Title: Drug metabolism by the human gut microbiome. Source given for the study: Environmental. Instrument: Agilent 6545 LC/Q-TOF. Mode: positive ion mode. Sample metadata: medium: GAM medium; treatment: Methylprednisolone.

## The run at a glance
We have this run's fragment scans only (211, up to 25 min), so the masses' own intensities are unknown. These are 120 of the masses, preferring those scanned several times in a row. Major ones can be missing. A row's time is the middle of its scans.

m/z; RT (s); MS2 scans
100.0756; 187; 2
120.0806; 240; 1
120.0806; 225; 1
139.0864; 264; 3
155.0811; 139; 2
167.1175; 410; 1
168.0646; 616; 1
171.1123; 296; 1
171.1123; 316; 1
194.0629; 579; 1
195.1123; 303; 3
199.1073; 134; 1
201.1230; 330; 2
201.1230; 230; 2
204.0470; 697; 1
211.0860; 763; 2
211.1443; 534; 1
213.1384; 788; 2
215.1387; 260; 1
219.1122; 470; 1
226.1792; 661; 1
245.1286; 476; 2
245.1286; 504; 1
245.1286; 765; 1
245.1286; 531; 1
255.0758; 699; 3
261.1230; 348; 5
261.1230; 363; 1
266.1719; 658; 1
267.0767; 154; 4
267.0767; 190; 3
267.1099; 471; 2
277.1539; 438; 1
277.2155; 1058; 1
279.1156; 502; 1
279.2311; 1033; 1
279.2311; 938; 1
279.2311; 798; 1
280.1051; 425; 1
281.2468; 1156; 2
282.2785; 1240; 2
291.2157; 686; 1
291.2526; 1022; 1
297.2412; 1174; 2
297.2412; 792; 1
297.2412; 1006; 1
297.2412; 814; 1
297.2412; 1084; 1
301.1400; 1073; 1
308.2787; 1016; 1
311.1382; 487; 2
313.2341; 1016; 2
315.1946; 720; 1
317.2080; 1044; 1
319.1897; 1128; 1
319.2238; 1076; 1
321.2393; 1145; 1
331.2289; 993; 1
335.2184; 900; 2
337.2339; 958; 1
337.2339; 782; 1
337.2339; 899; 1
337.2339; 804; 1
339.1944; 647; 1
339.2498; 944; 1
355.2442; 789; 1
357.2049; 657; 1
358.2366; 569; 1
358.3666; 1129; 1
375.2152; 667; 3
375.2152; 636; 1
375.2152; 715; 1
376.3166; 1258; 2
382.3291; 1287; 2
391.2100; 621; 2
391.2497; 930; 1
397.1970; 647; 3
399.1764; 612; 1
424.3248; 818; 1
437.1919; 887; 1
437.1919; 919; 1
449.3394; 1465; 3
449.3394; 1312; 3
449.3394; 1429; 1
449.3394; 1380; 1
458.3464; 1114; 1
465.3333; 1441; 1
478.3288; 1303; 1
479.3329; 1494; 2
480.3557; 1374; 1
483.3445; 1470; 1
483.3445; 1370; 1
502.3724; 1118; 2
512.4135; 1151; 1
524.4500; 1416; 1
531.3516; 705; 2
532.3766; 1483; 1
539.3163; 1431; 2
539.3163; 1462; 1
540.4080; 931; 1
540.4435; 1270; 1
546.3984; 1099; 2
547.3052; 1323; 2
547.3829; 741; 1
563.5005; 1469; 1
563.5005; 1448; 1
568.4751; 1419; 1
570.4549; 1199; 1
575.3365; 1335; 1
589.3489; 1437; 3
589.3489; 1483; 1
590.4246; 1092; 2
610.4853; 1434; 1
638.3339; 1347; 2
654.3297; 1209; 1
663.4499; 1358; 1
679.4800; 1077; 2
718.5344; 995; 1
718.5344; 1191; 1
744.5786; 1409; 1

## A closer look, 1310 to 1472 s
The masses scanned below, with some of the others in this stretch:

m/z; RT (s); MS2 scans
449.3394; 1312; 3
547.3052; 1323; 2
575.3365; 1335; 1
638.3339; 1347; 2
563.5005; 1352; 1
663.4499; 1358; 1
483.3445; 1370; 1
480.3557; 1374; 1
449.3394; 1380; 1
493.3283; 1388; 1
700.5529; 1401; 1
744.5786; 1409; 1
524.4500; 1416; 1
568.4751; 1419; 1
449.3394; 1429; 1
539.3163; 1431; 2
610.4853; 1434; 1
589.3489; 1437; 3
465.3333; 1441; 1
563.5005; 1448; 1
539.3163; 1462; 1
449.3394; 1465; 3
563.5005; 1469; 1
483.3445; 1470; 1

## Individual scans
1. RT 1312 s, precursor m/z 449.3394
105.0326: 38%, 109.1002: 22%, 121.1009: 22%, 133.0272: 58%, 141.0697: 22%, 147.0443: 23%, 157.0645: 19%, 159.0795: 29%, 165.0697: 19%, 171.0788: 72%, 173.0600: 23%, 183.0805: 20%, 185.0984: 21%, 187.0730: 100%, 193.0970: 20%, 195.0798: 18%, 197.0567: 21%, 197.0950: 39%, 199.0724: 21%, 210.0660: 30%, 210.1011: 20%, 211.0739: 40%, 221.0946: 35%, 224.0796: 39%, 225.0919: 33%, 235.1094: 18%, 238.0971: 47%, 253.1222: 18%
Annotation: C31H45O2+; most likely C31H44O2 as [M+H]+. No structure assigned. Class: Prenol lipids.
Candidates, with the chance of each:
  Phytonadione epoxide, (E,2S,3R)-, CC(=CCC12OC1(C)C(=O)c1ccccc1C2=O)CCCC(C)CCCC(C)CCCC(C)C as [M+H-H2O]+, p=9%
  CC(C=CCC(C)CCCC(C)CCCC(C)C)=CC=C1C(=O)c2ccccc2C(=O)C1C as [M+H]+ (in silico), p=6%
  C#CC(C)(CCCC(C)CCCC(C)CCCC(C)C)C1=C(C)C(=O)c2ccccc2C1=O as [M+H]+, p=3%
  not listed, p=82%
Assigned peaks:
  105.0326 C7H5O+
  109.1002 C8H13+
  121.1009 C9H13+
  133.0272 C8H5O2+
  141.0697 C11H9+
  147.0443 C9H7O2+
  157.0645 C11H9O+
  159.0795 C11H11O+
  165.0697 C13H9+
  171.0788 C12H11O+
  173.0600 C11H9O2+
  183.0805 C13H11O+
  187.0730 C12H11O2+
  195.0798 C14H11O+
  197.0950 C14H13O+
  211.0739 C14H11O2+
  221.0946 C16H13O+
  225.0919 C15H13O2+
  235.1094 C17H15O+
  253.1222 C17H17O2+

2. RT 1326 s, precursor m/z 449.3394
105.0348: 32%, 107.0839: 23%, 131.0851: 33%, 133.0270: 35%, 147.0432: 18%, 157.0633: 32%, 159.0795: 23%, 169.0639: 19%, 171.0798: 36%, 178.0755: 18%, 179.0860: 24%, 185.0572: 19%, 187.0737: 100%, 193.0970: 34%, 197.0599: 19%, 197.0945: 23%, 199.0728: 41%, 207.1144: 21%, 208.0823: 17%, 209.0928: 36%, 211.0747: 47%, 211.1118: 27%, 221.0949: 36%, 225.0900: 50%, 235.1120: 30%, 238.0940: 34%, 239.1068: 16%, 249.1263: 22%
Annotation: C31H45O2+; most likely C31H44O2 as [M+H]+. No structure assigned. Class: Prenol lipids.
Candidates, with the chance of each:
  CC(=CCC1=C(C)C(=O)c2ccccc2C1=O)CCC=C(C)CCCC(C)CCCC(C)C as [M+H]+, p=27%
  Phytonadione epoxide, (E,2S,3R)-, CC(=CCC12OC1(C)C(=O)c1ccccc1C2=O)CCCC(C)CCCC(C)CCCC(C)C as [M+H-H2O]+, p=9%
  not listed, p=64%
Assigned peaks:
  107.0839 C8H11+
  131.0851 C10H11+
  133.0270 C8H5O2+
  147.0432 C9H7O2+
  157.0633 C11H9O+
  159.0795 C11H11O+
  169.0639 C12H9O+
  171.0798 C12H11O+
  179.0860 C14H11+
  187.0737 C12H11O2+
  197.0599 C13H9O2+
  197.0945 C14H13O+
  199.0728 C13H11O2+
  207.1144 C16H15+
  211.0747 C14H11O2+
  211.1118 C15H15O+
  221.0949 C16H13O+
  225.0900 C15H13O2+
  235.1120 C17H15O+
  239.1068 C16H15O2+
  249.1263 C18H17O+

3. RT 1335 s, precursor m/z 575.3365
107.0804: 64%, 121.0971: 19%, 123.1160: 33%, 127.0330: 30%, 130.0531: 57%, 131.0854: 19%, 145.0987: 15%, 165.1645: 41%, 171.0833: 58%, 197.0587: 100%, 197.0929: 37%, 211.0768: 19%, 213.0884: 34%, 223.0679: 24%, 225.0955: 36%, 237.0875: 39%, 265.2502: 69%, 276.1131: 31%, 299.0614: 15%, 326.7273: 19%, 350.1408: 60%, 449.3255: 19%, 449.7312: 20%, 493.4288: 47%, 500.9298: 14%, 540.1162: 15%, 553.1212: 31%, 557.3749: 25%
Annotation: Fragments with one fitting formula: 165.1645 C12H21+, 131.0854 C10H11+, 107.0804 C3H11N2O2+.

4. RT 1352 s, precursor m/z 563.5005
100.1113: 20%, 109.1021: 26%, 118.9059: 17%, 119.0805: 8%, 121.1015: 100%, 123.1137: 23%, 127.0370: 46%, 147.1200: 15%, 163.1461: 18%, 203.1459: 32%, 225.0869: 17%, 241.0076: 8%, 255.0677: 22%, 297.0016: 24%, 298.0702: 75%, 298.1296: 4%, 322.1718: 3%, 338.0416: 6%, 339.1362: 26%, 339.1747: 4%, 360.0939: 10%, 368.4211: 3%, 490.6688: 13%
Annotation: Best ion formula, uncertain: C36H67O4+. This scan alone may not settle the call. Much of the strong signal is not assigned to this ion.

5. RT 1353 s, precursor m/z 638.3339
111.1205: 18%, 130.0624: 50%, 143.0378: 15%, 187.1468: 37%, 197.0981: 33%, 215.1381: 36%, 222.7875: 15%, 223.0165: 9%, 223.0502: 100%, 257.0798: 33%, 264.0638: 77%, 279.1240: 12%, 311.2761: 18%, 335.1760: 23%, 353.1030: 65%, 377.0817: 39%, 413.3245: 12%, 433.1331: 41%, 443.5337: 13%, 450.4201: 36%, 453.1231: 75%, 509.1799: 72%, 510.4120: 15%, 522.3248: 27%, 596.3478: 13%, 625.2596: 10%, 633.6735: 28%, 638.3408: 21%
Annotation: Best ion formula, uncertain: C33H54NO7P2+. This scan alone may not settle the call.
Assigned peaks:
  187.1468 C14H19+
  257.0798 C15H13O4+
  353.1030 C17H23O4P2+
  453.1231 C21H27O7P2+
  509.1799 C25H35O7P2+
  522.3248 C29H50NO3P2+
  638.3408 C33H54NO7P2+ precursor

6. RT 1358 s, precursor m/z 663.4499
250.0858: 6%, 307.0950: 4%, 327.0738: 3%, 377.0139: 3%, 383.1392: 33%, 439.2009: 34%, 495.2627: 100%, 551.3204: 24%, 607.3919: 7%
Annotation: Level 3: C42H63O4P | [M+H]+ | Tris(2,4-di-tert-butylphenyl)phosphate or isomer | c1(C(C)(C)C)ccc(OP(=O)(Oc2ccc(C(C)(C)C)cc2C(C)(C)C)Oc2ccc(C(C)(C)C)cc2C(C)(C)C)c(C(C)(C)C)c1.
Assigned peaks:
  383.1392 C22H24O4P+
  439.2009 C26H32O4P+
  495.2627 C30H40O4P+
  607.3919 C38H56O4P+

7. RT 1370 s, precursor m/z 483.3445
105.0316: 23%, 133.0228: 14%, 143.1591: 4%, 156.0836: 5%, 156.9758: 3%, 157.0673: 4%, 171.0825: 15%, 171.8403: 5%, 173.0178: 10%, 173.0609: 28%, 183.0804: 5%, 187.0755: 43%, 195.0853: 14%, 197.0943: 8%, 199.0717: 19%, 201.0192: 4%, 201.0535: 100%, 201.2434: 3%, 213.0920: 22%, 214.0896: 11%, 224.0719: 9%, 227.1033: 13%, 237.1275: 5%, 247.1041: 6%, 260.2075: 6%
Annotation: Best ion formula, uncertain: C31H47O4+. This scan alone may not settle the call.
Assigned peaks:
  105.0316 C7H5O+
  183.0804 C13H11O+
  187.0755 C12H11O2+
  197.0943 C14H13O+
  201.0535 C12H9O3+
  213.0920 C14H13O2+
  237.1275 C17H17O+

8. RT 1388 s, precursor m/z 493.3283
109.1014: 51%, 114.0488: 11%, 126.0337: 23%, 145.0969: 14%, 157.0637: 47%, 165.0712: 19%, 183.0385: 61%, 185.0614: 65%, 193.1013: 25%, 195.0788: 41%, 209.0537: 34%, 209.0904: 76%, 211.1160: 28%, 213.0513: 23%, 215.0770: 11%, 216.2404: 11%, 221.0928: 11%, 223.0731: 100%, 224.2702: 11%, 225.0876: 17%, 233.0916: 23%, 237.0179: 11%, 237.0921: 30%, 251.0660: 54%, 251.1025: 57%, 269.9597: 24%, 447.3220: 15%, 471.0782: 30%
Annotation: Losses from the precursor: CH2O2 to 447.3220. Fragments with one fitting formula: 109.1014 C8H13+.

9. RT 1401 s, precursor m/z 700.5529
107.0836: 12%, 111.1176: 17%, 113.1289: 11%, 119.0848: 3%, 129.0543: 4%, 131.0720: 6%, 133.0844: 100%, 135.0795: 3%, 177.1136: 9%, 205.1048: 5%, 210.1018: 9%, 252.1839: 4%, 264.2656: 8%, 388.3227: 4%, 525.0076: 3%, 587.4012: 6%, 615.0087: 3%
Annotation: Best ion formula, uncertain: C36H78NO11+. This scan alone may not settle the call.
Candidates for C36H74O11 [M+NH4]+, with the chance of each:
  CCCCCCCCCCCCCCCCOCCOCCOCCOCCOCCOCCOCCOCCOCCOCCO, p=26%
  not listed, p=74%
Assigned peaks:
  111.1176 C8H15+
  133.0844 C6H13O3+
  205.1048 C9H17O5+
  264.2656 C18H34N+

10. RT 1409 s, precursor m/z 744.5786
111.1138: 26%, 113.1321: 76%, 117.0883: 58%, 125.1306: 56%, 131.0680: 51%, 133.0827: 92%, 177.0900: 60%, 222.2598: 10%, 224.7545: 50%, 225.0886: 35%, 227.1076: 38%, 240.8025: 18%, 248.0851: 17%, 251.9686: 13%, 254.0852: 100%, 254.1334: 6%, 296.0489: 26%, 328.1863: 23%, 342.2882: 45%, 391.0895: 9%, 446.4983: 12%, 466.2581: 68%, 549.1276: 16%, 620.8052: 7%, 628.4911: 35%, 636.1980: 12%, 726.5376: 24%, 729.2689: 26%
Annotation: Fragments with one fitting formula: 125.1306 C9H17+, 113.1321 C8H17+.

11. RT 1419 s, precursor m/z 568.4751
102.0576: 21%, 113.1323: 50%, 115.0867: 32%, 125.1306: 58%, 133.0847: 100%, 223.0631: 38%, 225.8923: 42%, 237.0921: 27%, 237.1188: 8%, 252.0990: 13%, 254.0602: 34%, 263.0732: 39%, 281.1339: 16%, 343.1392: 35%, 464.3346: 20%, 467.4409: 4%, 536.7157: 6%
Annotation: Fragments with one fitting formula: 125.1306 C9H17+, 115.0867 C5H11N2O+, 113.1323 C8H17+.

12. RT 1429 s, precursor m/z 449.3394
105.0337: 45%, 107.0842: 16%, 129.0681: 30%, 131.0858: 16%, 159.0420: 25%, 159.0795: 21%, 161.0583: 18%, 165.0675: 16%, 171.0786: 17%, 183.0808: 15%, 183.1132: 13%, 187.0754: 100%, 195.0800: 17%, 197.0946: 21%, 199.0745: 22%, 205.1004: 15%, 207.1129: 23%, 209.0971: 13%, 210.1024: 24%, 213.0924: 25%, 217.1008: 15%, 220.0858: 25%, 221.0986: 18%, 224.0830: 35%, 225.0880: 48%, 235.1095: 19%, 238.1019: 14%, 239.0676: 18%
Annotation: Fragments with one fitting formula: 131.0858 C10H11+.

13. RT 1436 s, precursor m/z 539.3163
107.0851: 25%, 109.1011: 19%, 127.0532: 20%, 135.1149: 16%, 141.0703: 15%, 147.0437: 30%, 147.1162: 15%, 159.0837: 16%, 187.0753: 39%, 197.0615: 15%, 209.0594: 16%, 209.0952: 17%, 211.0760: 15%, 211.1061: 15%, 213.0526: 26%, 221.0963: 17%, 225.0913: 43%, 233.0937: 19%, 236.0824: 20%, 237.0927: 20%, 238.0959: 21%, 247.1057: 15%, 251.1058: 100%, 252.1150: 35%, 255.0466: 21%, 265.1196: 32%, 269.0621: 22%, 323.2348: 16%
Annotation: Fragments with one fitting formula: 147.1162 C11H15+, 141.0703 C11H9+, 109.1011 C8H13+, 107.0851 C8H11+. Formula candidates: C28H47N2O6S+, score 0.08.

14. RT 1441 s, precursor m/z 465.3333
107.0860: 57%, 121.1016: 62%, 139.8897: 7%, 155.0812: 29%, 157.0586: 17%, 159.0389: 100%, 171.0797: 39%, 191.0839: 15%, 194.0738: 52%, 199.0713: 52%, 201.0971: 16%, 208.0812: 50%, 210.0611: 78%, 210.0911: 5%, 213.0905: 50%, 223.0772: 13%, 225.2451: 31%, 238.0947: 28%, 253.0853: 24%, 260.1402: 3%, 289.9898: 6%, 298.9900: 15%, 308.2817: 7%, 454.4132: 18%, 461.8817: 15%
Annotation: Fragments with one fitting formula: 121.1016 C9H13+, 107.0860 C8H11+.

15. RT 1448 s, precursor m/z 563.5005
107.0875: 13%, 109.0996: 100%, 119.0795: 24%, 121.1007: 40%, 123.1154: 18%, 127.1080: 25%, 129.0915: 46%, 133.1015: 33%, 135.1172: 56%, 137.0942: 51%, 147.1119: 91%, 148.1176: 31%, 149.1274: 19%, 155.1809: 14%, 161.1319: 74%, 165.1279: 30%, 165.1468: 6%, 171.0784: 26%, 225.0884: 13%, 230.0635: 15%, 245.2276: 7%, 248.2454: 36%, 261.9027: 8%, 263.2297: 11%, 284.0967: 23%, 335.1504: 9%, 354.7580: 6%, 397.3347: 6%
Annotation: Fragments with one fitting formula: 165.1279 C11H17O+, 161.1319 C12H17+, 135.1172 C10H15+, 133.1015 C10H13+, 129.0915 C7H13O2+, 121.1007 C9H13+.

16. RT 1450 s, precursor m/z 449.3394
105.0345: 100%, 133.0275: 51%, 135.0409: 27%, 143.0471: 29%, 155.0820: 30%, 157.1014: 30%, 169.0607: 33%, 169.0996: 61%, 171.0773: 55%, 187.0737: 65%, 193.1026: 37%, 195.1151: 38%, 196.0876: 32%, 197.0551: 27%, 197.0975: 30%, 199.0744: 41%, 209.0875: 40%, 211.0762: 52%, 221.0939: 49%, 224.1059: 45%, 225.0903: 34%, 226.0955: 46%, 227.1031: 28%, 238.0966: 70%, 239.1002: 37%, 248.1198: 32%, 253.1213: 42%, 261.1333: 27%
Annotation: Best ion formula, uncertain: C31H45O2+. This scan alone may not settle the call.

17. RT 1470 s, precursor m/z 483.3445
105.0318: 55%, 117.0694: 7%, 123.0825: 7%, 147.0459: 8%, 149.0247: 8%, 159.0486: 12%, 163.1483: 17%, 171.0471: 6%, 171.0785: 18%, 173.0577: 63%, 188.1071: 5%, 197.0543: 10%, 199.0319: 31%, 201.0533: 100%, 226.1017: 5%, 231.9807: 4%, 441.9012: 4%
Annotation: Fragments with one fitting formula: 163.1483 C12H19+, 117.0694 C9H9+.

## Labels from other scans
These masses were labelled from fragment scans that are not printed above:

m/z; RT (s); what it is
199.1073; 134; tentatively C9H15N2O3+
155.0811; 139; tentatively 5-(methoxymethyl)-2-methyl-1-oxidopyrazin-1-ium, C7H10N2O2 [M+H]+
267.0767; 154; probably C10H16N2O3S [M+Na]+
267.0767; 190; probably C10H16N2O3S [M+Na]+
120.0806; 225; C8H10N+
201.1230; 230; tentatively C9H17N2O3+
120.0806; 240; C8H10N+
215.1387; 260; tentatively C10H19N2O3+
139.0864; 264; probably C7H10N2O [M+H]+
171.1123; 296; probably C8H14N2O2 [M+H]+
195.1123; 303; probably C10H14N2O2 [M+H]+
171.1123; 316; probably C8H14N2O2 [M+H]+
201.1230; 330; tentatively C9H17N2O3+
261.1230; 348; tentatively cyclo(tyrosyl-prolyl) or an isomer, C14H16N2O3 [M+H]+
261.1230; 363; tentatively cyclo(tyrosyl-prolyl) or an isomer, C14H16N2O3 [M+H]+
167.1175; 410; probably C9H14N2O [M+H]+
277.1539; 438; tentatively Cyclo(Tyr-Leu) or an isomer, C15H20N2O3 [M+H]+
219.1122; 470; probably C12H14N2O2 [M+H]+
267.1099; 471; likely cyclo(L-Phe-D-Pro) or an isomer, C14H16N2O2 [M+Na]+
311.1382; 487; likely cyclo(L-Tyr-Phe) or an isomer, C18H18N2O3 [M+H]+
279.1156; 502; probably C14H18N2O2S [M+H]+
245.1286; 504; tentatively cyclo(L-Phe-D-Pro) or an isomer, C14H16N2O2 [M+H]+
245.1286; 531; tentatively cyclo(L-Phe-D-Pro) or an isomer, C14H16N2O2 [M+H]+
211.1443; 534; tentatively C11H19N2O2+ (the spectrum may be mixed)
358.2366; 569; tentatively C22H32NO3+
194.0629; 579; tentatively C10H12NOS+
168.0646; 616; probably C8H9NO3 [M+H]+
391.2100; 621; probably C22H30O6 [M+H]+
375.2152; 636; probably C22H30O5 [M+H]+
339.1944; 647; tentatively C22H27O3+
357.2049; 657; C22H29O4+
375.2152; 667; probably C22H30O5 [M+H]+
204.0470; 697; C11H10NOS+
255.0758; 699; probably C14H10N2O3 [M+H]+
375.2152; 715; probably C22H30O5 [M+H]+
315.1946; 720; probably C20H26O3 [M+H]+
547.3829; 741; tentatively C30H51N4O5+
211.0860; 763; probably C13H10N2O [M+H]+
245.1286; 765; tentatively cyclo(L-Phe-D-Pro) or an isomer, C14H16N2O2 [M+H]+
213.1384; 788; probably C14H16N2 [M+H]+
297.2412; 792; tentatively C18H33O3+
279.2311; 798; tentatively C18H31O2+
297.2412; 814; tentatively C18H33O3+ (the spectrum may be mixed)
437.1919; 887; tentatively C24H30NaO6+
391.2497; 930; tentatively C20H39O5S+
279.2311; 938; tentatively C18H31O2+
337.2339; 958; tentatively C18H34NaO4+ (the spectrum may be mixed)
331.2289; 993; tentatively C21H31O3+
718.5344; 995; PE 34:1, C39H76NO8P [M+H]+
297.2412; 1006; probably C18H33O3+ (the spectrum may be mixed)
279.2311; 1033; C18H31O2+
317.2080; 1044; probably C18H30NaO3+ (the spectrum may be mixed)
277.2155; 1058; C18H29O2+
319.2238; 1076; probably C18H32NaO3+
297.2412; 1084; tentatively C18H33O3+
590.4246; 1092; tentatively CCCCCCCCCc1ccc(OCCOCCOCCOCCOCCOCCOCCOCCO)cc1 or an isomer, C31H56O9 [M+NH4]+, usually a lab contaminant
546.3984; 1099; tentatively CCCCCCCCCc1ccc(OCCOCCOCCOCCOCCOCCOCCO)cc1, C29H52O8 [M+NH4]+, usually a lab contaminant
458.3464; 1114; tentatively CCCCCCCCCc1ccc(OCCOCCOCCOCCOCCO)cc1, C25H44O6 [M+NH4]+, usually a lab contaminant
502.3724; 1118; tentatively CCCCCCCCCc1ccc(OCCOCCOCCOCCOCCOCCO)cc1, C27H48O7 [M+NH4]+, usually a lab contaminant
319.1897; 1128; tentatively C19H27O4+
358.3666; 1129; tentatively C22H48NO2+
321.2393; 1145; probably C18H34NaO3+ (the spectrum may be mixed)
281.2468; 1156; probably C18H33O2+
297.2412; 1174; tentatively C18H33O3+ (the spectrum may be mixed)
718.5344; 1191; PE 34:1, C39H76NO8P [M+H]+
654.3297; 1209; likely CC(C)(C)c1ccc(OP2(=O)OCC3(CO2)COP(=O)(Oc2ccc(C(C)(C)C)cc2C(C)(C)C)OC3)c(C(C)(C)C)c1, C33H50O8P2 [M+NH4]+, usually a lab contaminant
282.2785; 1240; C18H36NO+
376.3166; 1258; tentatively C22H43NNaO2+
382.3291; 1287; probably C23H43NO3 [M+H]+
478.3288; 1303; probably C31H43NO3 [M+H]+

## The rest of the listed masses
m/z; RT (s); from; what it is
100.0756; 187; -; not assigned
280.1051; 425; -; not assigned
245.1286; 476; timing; probably [M+H]+ of the molecule that gives 267.1099 (likely cyclo(L-Phe-D-Pro) or an isomer)
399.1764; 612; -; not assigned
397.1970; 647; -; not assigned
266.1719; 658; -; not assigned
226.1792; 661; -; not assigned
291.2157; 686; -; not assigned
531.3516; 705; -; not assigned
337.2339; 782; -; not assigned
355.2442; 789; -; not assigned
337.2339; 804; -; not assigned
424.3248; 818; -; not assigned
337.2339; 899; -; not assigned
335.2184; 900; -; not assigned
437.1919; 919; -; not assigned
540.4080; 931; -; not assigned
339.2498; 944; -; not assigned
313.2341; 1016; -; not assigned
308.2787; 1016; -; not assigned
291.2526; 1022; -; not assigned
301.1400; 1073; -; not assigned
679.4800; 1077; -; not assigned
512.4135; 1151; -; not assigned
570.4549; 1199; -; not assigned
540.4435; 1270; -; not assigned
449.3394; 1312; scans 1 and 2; probably C31H44O2 [M+H]+
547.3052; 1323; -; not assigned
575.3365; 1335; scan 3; not assigned
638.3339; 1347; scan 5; tentatively C33H54NO7P2+
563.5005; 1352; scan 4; tentatively C36H67O4+ (the spectrum may be mixed)
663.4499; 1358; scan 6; tentatively Tris(2,4-di-tert-butylphenyl)phosphate or an isomer, C42H63O4P [M+H]+, usually a lab contaminant
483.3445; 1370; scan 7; tentatively C31H47O4+
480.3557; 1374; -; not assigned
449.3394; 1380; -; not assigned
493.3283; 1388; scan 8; not assigned
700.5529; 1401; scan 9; tentatively C36H78NO11+
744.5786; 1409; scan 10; not assigned
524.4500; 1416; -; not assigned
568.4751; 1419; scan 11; not assigned
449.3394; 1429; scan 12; not assigned
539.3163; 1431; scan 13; not assigned
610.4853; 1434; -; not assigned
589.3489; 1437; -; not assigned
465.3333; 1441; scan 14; not assigned
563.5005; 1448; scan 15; not assigned
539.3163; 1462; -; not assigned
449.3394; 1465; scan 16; tentatively C31H45O2+
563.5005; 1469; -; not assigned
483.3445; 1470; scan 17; not assigned
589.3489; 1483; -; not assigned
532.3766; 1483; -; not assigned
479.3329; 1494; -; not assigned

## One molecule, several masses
- At 471 s, 2 masses probably come from one molecule, likely cyclo(L-Phe-D-Pro) or an isomer (C14H16N2O2): 267.1099 [M+Na]+ and 245.1286 [M+H]+.